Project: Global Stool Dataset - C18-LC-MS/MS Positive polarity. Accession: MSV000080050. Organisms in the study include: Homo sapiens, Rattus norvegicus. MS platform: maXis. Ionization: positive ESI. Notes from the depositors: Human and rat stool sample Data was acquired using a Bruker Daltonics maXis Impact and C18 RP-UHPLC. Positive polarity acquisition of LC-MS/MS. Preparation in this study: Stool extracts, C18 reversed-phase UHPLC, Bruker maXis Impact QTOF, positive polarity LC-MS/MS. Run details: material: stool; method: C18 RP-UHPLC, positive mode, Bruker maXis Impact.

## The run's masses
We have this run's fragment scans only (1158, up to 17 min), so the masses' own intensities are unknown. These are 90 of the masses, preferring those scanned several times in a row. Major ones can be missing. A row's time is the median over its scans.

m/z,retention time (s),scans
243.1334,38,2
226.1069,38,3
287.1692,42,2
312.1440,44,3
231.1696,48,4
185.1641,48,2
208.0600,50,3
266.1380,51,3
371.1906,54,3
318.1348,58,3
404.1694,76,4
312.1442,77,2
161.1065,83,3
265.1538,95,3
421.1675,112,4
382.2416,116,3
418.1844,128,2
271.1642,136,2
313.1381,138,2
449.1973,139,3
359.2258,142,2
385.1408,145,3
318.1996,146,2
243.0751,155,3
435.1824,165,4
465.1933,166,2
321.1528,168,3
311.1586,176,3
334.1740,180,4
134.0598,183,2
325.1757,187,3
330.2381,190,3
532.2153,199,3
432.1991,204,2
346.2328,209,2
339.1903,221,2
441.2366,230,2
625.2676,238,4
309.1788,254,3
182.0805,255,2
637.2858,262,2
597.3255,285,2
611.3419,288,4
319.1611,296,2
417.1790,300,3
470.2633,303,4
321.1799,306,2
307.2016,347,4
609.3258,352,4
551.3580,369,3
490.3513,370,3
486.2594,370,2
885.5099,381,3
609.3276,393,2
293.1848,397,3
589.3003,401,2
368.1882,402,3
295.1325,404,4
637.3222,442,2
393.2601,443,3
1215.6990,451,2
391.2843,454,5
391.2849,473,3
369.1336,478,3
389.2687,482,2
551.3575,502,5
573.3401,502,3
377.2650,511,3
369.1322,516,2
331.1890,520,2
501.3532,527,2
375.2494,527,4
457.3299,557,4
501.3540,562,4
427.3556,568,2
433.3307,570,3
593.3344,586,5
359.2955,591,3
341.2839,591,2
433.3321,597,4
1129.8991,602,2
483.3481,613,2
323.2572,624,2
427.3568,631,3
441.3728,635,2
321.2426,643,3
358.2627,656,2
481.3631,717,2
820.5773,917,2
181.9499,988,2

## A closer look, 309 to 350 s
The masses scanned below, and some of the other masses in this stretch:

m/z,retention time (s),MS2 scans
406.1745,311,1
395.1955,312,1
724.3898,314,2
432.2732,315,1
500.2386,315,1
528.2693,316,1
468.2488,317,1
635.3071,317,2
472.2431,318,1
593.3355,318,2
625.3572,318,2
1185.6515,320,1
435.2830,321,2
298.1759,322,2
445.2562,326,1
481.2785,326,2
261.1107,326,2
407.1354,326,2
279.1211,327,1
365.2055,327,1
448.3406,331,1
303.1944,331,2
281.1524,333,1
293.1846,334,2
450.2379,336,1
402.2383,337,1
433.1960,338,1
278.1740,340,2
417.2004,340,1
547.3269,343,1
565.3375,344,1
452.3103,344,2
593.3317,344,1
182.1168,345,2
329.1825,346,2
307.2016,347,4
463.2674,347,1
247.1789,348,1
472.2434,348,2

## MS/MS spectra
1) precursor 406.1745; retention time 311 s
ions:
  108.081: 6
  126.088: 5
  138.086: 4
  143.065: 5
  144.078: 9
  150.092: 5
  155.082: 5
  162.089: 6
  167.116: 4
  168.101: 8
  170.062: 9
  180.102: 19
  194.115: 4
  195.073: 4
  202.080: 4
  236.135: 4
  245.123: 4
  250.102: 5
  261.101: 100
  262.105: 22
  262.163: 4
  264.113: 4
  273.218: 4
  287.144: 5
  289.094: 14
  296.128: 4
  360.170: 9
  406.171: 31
Likely formula C23H23N3O4 ([M+H]+, ion C23H24N3O4+). Class: Carboxylic acids and derivatives. A better scan would help confirm this.
Annotated peaks: m/z 108.081 C7H10N+ | m/z 138.086 C3H12N3O3+ | m/z 167.116 C9H15N2O+ | m/z 168.101 C9H14NO2+ | m/z 180.102 C10H14NO2+ | m/z 261.101 C17H13N2O+ (loss of C6H11NO3) | m/z 264.113 C16H14N3O+ (loss of C7H10O3) | m/z 289.094 C18H13N2O2+ (loss of C5H11NO2) | m/z 296.128 C18H18NO3+ (loss of C5H6N2O) | m/z 360.170 C22H22N3O2+ (loss of CH2O2) | m/z 406.171 precursor

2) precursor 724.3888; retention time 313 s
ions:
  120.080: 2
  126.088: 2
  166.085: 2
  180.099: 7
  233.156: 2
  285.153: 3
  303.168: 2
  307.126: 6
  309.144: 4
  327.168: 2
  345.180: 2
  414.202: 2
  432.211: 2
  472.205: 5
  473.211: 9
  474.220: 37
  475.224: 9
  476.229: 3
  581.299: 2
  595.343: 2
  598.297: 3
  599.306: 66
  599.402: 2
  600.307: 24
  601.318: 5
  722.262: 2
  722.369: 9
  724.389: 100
Formula candidates: C37H58NO13+ 0.22.

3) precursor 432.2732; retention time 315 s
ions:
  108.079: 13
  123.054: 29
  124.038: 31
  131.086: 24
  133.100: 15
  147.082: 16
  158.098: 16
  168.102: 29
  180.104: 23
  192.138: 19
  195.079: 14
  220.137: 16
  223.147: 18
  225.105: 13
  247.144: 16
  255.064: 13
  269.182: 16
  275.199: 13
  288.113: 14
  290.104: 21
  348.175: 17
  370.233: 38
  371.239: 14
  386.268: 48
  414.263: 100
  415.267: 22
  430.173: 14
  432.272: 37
Ion formula probably C25H38NO5+.
Annotated peaks: m/z 108.079 C7H10N+ | m/z 124.038 C6H6NO2+ | m/z 131.086 C10H11+ | m/z 133.100 C10H13+ | m/z 168.102 C9H14NO2+ | m/z 192.138 C12H18NO+ | m/z 195.079 C14H11O+ | m/z 223.147 C17H19+ | m/z 275.199 C18H27O2+ (loss of C7H11NO3) | m/z 386.268 C24H36NO3+ (loss of CH2O2) | m/z 414.263 C25H36NO4+ (loss of H2O) | m/z 432.272 precursor

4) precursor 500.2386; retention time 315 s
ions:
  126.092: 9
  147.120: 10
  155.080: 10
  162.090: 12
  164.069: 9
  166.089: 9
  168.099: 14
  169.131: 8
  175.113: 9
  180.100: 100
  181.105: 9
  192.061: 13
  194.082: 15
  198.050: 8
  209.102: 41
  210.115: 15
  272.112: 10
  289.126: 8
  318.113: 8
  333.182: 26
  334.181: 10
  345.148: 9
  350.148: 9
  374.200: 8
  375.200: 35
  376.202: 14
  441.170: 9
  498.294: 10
By mass alone: 126.092 C7H12NO+.

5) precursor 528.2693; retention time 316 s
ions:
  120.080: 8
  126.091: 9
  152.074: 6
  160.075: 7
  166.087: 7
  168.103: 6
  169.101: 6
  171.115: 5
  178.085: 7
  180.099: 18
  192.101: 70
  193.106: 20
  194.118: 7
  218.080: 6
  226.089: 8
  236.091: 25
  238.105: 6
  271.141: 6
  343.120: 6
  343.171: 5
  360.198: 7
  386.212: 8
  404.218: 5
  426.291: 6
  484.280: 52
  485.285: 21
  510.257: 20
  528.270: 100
Formula candidates: C24H44NNaO8P+ 0.33. Losses from the precursor: H2O to 510.257, CO2 to 484.280. By mass alone: 169.101 C13H13+, 166.087 C9H12NO2+.

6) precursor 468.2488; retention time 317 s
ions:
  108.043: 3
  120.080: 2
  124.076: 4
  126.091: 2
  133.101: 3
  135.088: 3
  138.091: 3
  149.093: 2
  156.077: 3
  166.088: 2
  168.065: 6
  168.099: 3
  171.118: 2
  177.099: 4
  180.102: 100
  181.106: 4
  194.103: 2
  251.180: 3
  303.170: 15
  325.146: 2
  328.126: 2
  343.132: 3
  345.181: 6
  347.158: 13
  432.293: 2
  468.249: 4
Ion formula probably C26H34N3O5+.
Annotated peaks: m/z 168.065 C8H10NO3+ | m/z 180.102 C10H14NO2+ | m/z 303.170 C17H23N2O3+ (loss of C9H11NO2) | m/z 347.158 C18H23N2O5+ (loss of C8H11N) | m/z 468.249 precursor

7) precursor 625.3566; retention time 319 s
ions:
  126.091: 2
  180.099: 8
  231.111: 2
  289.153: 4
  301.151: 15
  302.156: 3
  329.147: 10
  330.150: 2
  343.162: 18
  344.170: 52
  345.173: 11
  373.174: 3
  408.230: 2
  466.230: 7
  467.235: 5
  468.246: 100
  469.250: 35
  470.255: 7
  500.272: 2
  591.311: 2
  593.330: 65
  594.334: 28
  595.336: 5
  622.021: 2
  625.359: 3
Likely formula C34H48N4O7 ([M+H]+, ion C34H49N4O7+). Class: Tetrapyrroles and derivatives.
Annotated peaks: m/z 289.153 C16H21N2O3+ | m/z 329.147 C18H21N2O4+ | m/z 344.170 C16H26NO7+ | m/z 466.230 C26H32N3O5+ (loss of C8H17NO2) | m/z 468.246 C26H34N3O5+ (loss of C8H15NO2) | m/z 593.330 C33H45N4O6+ (loss of CH4O) | m/z 625.359 precursor

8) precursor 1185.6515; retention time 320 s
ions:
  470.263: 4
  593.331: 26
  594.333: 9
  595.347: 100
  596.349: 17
Ion formula probably C66H89N8O12+. Another ion of the same compound would help confirm this. Much of the strong signal is not assigned to this ion.

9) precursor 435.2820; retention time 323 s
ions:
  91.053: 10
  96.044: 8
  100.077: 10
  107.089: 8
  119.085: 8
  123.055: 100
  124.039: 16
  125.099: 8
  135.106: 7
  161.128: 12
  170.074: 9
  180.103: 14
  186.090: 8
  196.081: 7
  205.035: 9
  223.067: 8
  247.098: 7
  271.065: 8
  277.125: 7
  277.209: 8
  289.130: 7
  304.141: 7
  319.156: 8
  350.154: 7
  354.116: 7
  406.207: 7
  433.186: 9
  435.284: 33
Ion formula probably C27H40NaO3+. Another ion of the same compound would help confirm this. Much of the strong signal is not assigned to this ion.

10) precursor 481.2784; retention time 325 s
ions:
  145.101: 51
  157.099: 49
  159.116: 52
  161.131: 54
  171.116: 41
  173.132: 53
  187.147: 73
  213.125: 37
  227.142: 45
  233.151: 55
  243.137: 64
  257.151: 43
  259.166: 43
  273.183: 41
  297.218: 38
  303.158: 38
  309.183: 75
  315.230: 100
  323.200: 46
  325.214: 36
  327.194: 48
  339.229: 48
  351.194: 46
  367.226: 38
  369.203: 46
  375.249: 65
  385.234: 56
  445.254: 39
Ion formula probably C26H41O8+.
Annotated peaks: m/z 145.101 C11H13+ | m/z 157.099 C12H13+ | m/z 159.116 C12H15+ | m/z 161.131 C12H17+ | m/z 171.116 C13H15+ | m/z 173.132 C13H17+ | m/z 187.147 C14H19+ | m/z 213.125 C15H17O+ | m/z 227.142 C16H19O+ | m/z 233.151 C15H21O2+ | m/z 243.137 C16H19O2+ | m/z 257.151 C17H21O2+ | m/z 259.166 C17H23O2+ | m/z 273.183 C18H25O2+ | m/z 297.218 C21H29O+ (loss of C5H12O7) | m/z 303.158 C18H23O4+ (loss of C8H18O4) | m/z 315.230 C21H31O2+ (loss of C5H10O6) | m/z 339.229 C23H31O2+ | m/z 351.194 C23H27O3+ | m/z 367.226 C24H31O3+ | m/z 369.203 C23H29O4+ | m/z 375.249 C23H35O4+ (loss of C3H6O4) | m/z 385.234 C24H33O4+ | m/z 445.254 C26H37O6+ (loss of 2 H2O)

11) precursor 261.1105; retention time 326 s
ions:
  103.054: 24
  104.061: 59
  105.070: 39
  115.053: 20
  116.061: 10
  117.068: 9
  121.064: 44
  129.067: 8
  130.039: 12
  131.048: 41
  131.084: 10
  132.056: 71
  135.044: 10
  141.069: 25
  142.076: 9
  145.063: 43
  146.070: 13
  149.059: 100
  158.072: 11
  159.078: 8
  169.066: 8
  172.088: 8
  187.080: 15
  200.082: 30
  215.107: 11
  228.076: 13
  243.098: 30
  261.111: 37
Composition C15H17O4+; not identified further.
Annotated peaks: m/z 103.054 C8H7+ (loss of C7H10O4) | m/z 105.070 C8H9+ (loss of C7H8O4) | m/z 115.053 C9H7+ (loss of C6H10O4) | m/z 121.064 C8H9O+ (loss of C7H8O3) | m/z 131.048 C9H7O+ (loss of C6H10O3) | m/z 131.084 C10H11+ (loss of C5H6O4) | m/z 135.044 C8H7O2+ (loss of C7H10O2) | m/z 141.069 C11H9+ (loss of C4H8O4) | m/z 145.063 C10H9O+ (loss of C5H8O3) | m/z 149.059 C9H9O2+ (loss of C6H8O2) | m/z 215.107 C14H15O2+ (loss of CH2O2) | m/z 261.111 precursor

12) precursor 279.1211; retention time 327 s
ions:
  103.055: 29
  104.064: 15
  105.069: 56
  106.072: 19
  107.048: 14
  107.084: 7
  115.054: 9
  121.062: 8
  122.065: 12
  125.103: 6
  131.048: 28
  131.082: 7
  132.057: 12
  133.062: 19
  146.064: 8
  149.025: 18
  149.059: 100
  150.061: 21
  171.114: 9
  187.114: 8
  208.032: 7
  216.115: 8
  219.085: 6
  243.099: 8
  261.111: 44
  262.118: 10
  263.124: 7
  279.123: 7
Likely formula C15H18O5 ([M+H]+, ion C15H19O5+).
Structure candidates for C15H18O5 [M+H]+, most likely first: 15% CC(CC(=O)CC(C)c1ccc(C(=O)O)cc1)C(=O)O (in silico) | 85% not listed
Annotated peaks: m/z 103.055 C8H7+ (loss of C7H12O5) | m/z 105.069 C8H9+ (loss of C7H10O5) | m/z 107.048 C7H7O+ (loss of C8H12O4) | m/z 107.084 C8H11+ (loss of C7H8O5) | m/z 115.054 C9H7+ (loss of C6H12O5) | m/z 131.048 C9H7O+ (loss of C6H12O4) | m/z 149.059 C9H9O2+ (loss of C6H10O3) | m/z 243.099 C15H15O3+ (loss of 2 H2O) | m/z 261.111 C15H17O4+ (loss of H2O) | m/z 279.123 precursor

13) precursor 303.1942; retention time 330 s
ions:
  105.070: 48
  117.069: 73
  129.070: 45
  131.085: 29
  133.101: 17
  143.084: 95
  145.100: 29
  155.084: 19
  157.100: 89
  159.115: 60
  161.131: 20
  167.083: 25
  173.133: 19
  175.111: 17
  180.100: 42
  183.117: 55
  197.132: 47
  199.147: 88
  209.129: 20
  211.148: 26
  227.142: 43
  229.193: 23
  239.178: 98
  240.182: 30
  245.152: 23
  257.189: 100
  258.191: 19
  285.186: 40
Composition C19H27O3+; not identified further.
Annotated peaks: m/z 105.070 C8H9+ (loss of C11H18O3) | m/z 117.069 C9H9+ (loss of C10H18O3) | m/z 129.070 C10H9+ (loss of C9H18O3) | m/z 131.085 C10H11+ (loss of C9H16O3) | m/z 133.101 C10H13+ (loss of C9H14O3) | m/z 143.084 C11H11+ (loss of C8H16O3) | m/z 145.100 C11H13+ (loss of C8H14O3) | m/z 155.084 C12H11+ (loss of C7H16O3) | m/z 157.100 C12H13+ (loss of C7H14O3) | m/z 159.115 C12H15+ (loss of C7H12O3) | m/z 161.131 C12H17+ (loss of C7H10O3) | m/z 173.133 C13H17+ (loss of C6H10O3) | m/z 175.111 C12H15O+ (loss of C7H12O2) | m/z 183.117 C14H15+ (loss of C5H12O3) | m/z 197.132 C15H17+ (loss of C4H10O3) | m/z 199.147 C15H19+ (loss of C4H8O3) | m/z 211.148 C16H19+ (loss of C3H8O3) | m/z 227.142 C16H19O+ (loss of C3H8O2) | m/z 229.193 C17H25+ (loss of C2H2O3) | m/z 239.178 C18H23+ (loss of CH2O2 + H2O) | m/z 245.152 C16H21O2+ (loss of C3H6O) | m/z 257.189 C18H25O+ (loss of CH2O2) | m/z 285.186 C19H25O2+ (loss of H2O)

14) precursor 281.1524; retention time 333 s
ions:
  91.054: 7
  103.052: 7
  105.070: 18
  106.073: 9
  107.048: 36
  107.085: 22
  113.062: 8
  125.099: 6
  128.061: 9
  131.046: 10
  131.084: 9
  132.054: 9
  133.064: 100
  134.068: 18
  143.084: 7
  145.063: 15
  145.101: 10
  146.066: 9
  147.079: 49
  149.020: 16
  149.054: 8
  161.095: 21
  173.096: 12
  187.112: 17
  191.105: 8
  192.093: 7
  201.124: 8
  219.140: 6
Ion formula probably C19H21O2+.
Annotated peaks: m/z 91.054 C7H7+ (loss of C12H14O2) | m/z 105.070 C8H9+ (loss of C11H12O2) | m/z 107.048 C7H7O+ (loss of C12H14O) | m/z 107.085 C8H11+ (loss of C11H10O2) | m/z 131.084 C10H11+ (loss of C9H10O2) | m/z 133.064 C9H9O+ (loss of C10H12O) | m/z 143.084 C11H11+ (loss of C8H10O2) | m/z 145.063 C10H9O+ (loss of C9H12O) | m/z 145.101 C11H13+ (loss of C8H8O2) | m/z 147.079 C10H11O+ (loss of C9H10O) | m/z 161.095 C11H13O+ (loss of C8H8O) | m/z 173.096 C12H13O+ (loss of C7H8O) | m/z 187.112 C13H15O+ (loss of C6H6O) | m/z 191.105 C12H15O2+ (loss of C7H6)

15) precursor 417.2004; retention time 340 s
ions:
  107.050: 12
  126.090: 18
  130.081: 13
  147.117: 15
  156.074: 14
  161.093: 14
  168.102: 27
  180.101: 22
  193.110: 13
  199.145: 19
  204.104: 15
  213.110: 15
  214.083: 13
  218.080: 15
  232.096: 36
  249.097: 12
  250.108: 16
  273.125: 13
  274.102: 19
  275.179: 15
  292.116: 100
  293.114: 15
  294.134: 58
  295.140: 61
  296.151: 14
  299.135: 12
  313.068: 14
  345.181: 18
By mass alone: 147.117 C11H15+, 107.050 C7H7O+.

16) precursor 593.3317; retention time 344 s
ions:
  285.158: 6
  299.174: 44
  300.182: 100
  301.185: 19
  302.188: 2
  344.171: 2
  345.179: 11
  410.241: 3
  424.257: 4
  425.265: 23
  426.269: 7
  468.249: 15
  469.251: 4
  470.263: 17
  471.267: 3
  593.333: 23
Likely formula C33H44N4O6 ([M+H]+, ion C33H45N4O6+).
Structure candidates for C33H44N4O6 [M+H]+, most likely first: 49% Urobilinogen, CCC1=C(C)C(Cc2[nH]c(Cc3[nH]c(CC4NC(=O)C(C)=C4CC)c(C)c3CCC(=O)O)c(CCC(=O)O)c2C)NC1=O | 4% CCC=C(C)C(Cc1[nH]c(C=C2N=C(CC3NC(=O)C(C)=C3CC)C(C)=C2CCC(=O)O)c(CCC(=O)O)c1C)NC=O | 47% not listed
Annotated peaks: m/z 285.158 C17H21N2O2+ | m/z 299.174 C18H23N2O2+ | m/z 345.179 C19H25N2O4+ | m/z 424.257 C25H34N3O3+ (loss of C8H11NO3) | m/z 470.263 C26H36N3O5+ (loss of C7H9NO) | m/z 593.333 precursor

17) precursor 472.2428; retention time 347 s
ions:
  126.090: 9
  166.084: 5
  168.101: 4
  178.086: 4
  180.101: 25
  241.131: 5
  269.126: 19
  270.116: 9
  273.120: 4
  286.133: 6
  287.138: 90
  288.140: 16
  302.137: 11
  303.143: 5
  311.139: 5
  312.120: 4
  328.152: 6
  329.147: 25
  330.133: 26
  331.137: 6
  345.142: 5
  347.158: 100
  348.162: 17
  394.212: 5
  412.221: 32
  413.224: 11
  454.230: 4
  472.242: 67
Likely formula C25H33N3O6 ([M+H]+, ion C25H34N3O6+). Class: Tetrapyrroles and derivatives.
Annotated peaks: m/z 126.090 C7H12NO+ | m/z 166.084 C9H12NO2+ | m/z 178.086 C10H12NO2+ | m/z 180.101 C10H14NO2+ | m/z 241.131 C15H17N2O+ | m/z 269.126 C16H17N2O2+ | m/z 287.138 C16H19N2O3+ (loss of C9H15NO3) | m/z 302.137 C17H20NO4+ (loss of C8H14N2O2) | m/z 311.139 C18H19N2O3+ (loss of C7H15NO3) | m/z 328.152 C19H22NO4+ (loss of C6H12N2O2) | m/z 329.147 C18H21N2O4+ (loss of C7H13NO2) | m/z 330.133 C18H20NO5+ (loss of C7H14N2O) | m/z 345.142 C18H21N2O5+ (loss of C7H13NO) | m/z 347.158 C18H23N2O5+ (loss of C7H11NO) | m/z 394.212 C23H28N3O3+ (loss of C2H6O3) | m/z 412.221 C23H30N3O4+ (loss of C2H4O2) | m/z 472.242 precursor

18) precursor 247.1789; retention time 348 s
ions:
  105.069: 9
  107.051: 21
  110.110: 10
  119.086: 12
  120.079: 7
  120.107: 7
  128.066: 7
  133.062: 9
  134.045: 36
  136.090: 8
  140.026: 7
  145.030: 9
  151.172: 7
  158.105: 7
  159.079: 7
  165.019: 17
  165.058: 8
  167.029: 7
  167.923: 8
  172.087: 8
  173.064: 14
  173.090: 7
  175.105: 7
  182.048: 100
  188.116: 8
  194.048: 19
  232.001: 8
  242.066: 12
By mass alone: 119.086 C9H11+, 105.069 C8H9+.

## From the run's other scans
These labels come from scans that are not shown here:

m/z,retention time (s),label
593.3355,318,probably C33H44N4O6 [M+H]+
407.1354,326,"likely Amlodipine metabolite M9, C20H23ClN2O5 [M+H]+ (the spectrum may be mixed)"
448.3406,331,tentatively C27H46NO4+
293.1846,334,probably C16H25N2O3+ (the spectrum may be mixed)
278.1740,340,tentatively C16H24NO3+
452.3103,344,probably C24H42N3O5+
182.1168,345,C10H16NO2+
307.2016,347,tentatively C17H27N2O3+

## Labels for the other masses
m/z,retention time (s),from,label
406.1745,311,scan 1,probably C23H23N3O4 [M+H]+
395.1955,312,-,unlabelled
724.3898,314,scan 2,unlabelled
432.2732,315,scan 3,tentatively C25H38NO5+
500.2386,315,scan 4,unlabelled
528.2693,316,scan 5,unlabelled
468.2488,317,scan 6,tentatively C26H34N3O5+
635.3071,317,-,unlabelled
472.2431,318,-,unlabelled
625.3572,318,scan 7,probably C34H48N4O7 [M+H]+
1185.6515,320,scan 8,tentatively C66H89N8O12+ (the spectrum may be mixed)
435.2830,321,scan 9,tentatively C27H40NaO3+ (the spectrum may be mixed)
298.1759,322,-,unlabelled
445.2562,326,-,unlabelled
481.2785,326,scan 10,tentatively C26H41O8+
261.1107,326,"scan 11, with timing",probably [M+H-H2O]+ of the molecule that gives 279.1211 (C15H18O5)
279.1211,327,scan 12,probably C15H18O5 [M+H]+
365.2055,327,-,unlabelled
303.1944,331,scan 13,C19H27O3+
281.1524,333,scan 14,tentatively C19H21O2+
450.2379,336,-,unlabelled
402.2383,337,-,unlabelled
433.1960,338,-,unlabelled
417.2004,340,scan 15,unlabelled
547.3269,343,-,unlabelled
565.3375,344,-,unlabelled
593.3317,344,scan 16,probably C33H44N4O6 [M+H]+
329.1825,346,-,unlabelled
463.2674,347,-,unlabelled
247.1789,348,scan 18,unlabelled
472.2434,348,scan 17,probably C25H33N3O6 [M+H]+

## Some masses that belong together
- At 327 s, 2 masses probably come from one molecule, C15H18O5: 279.1211 [M+H]+ and 261.1107 [M+H-H2O]+.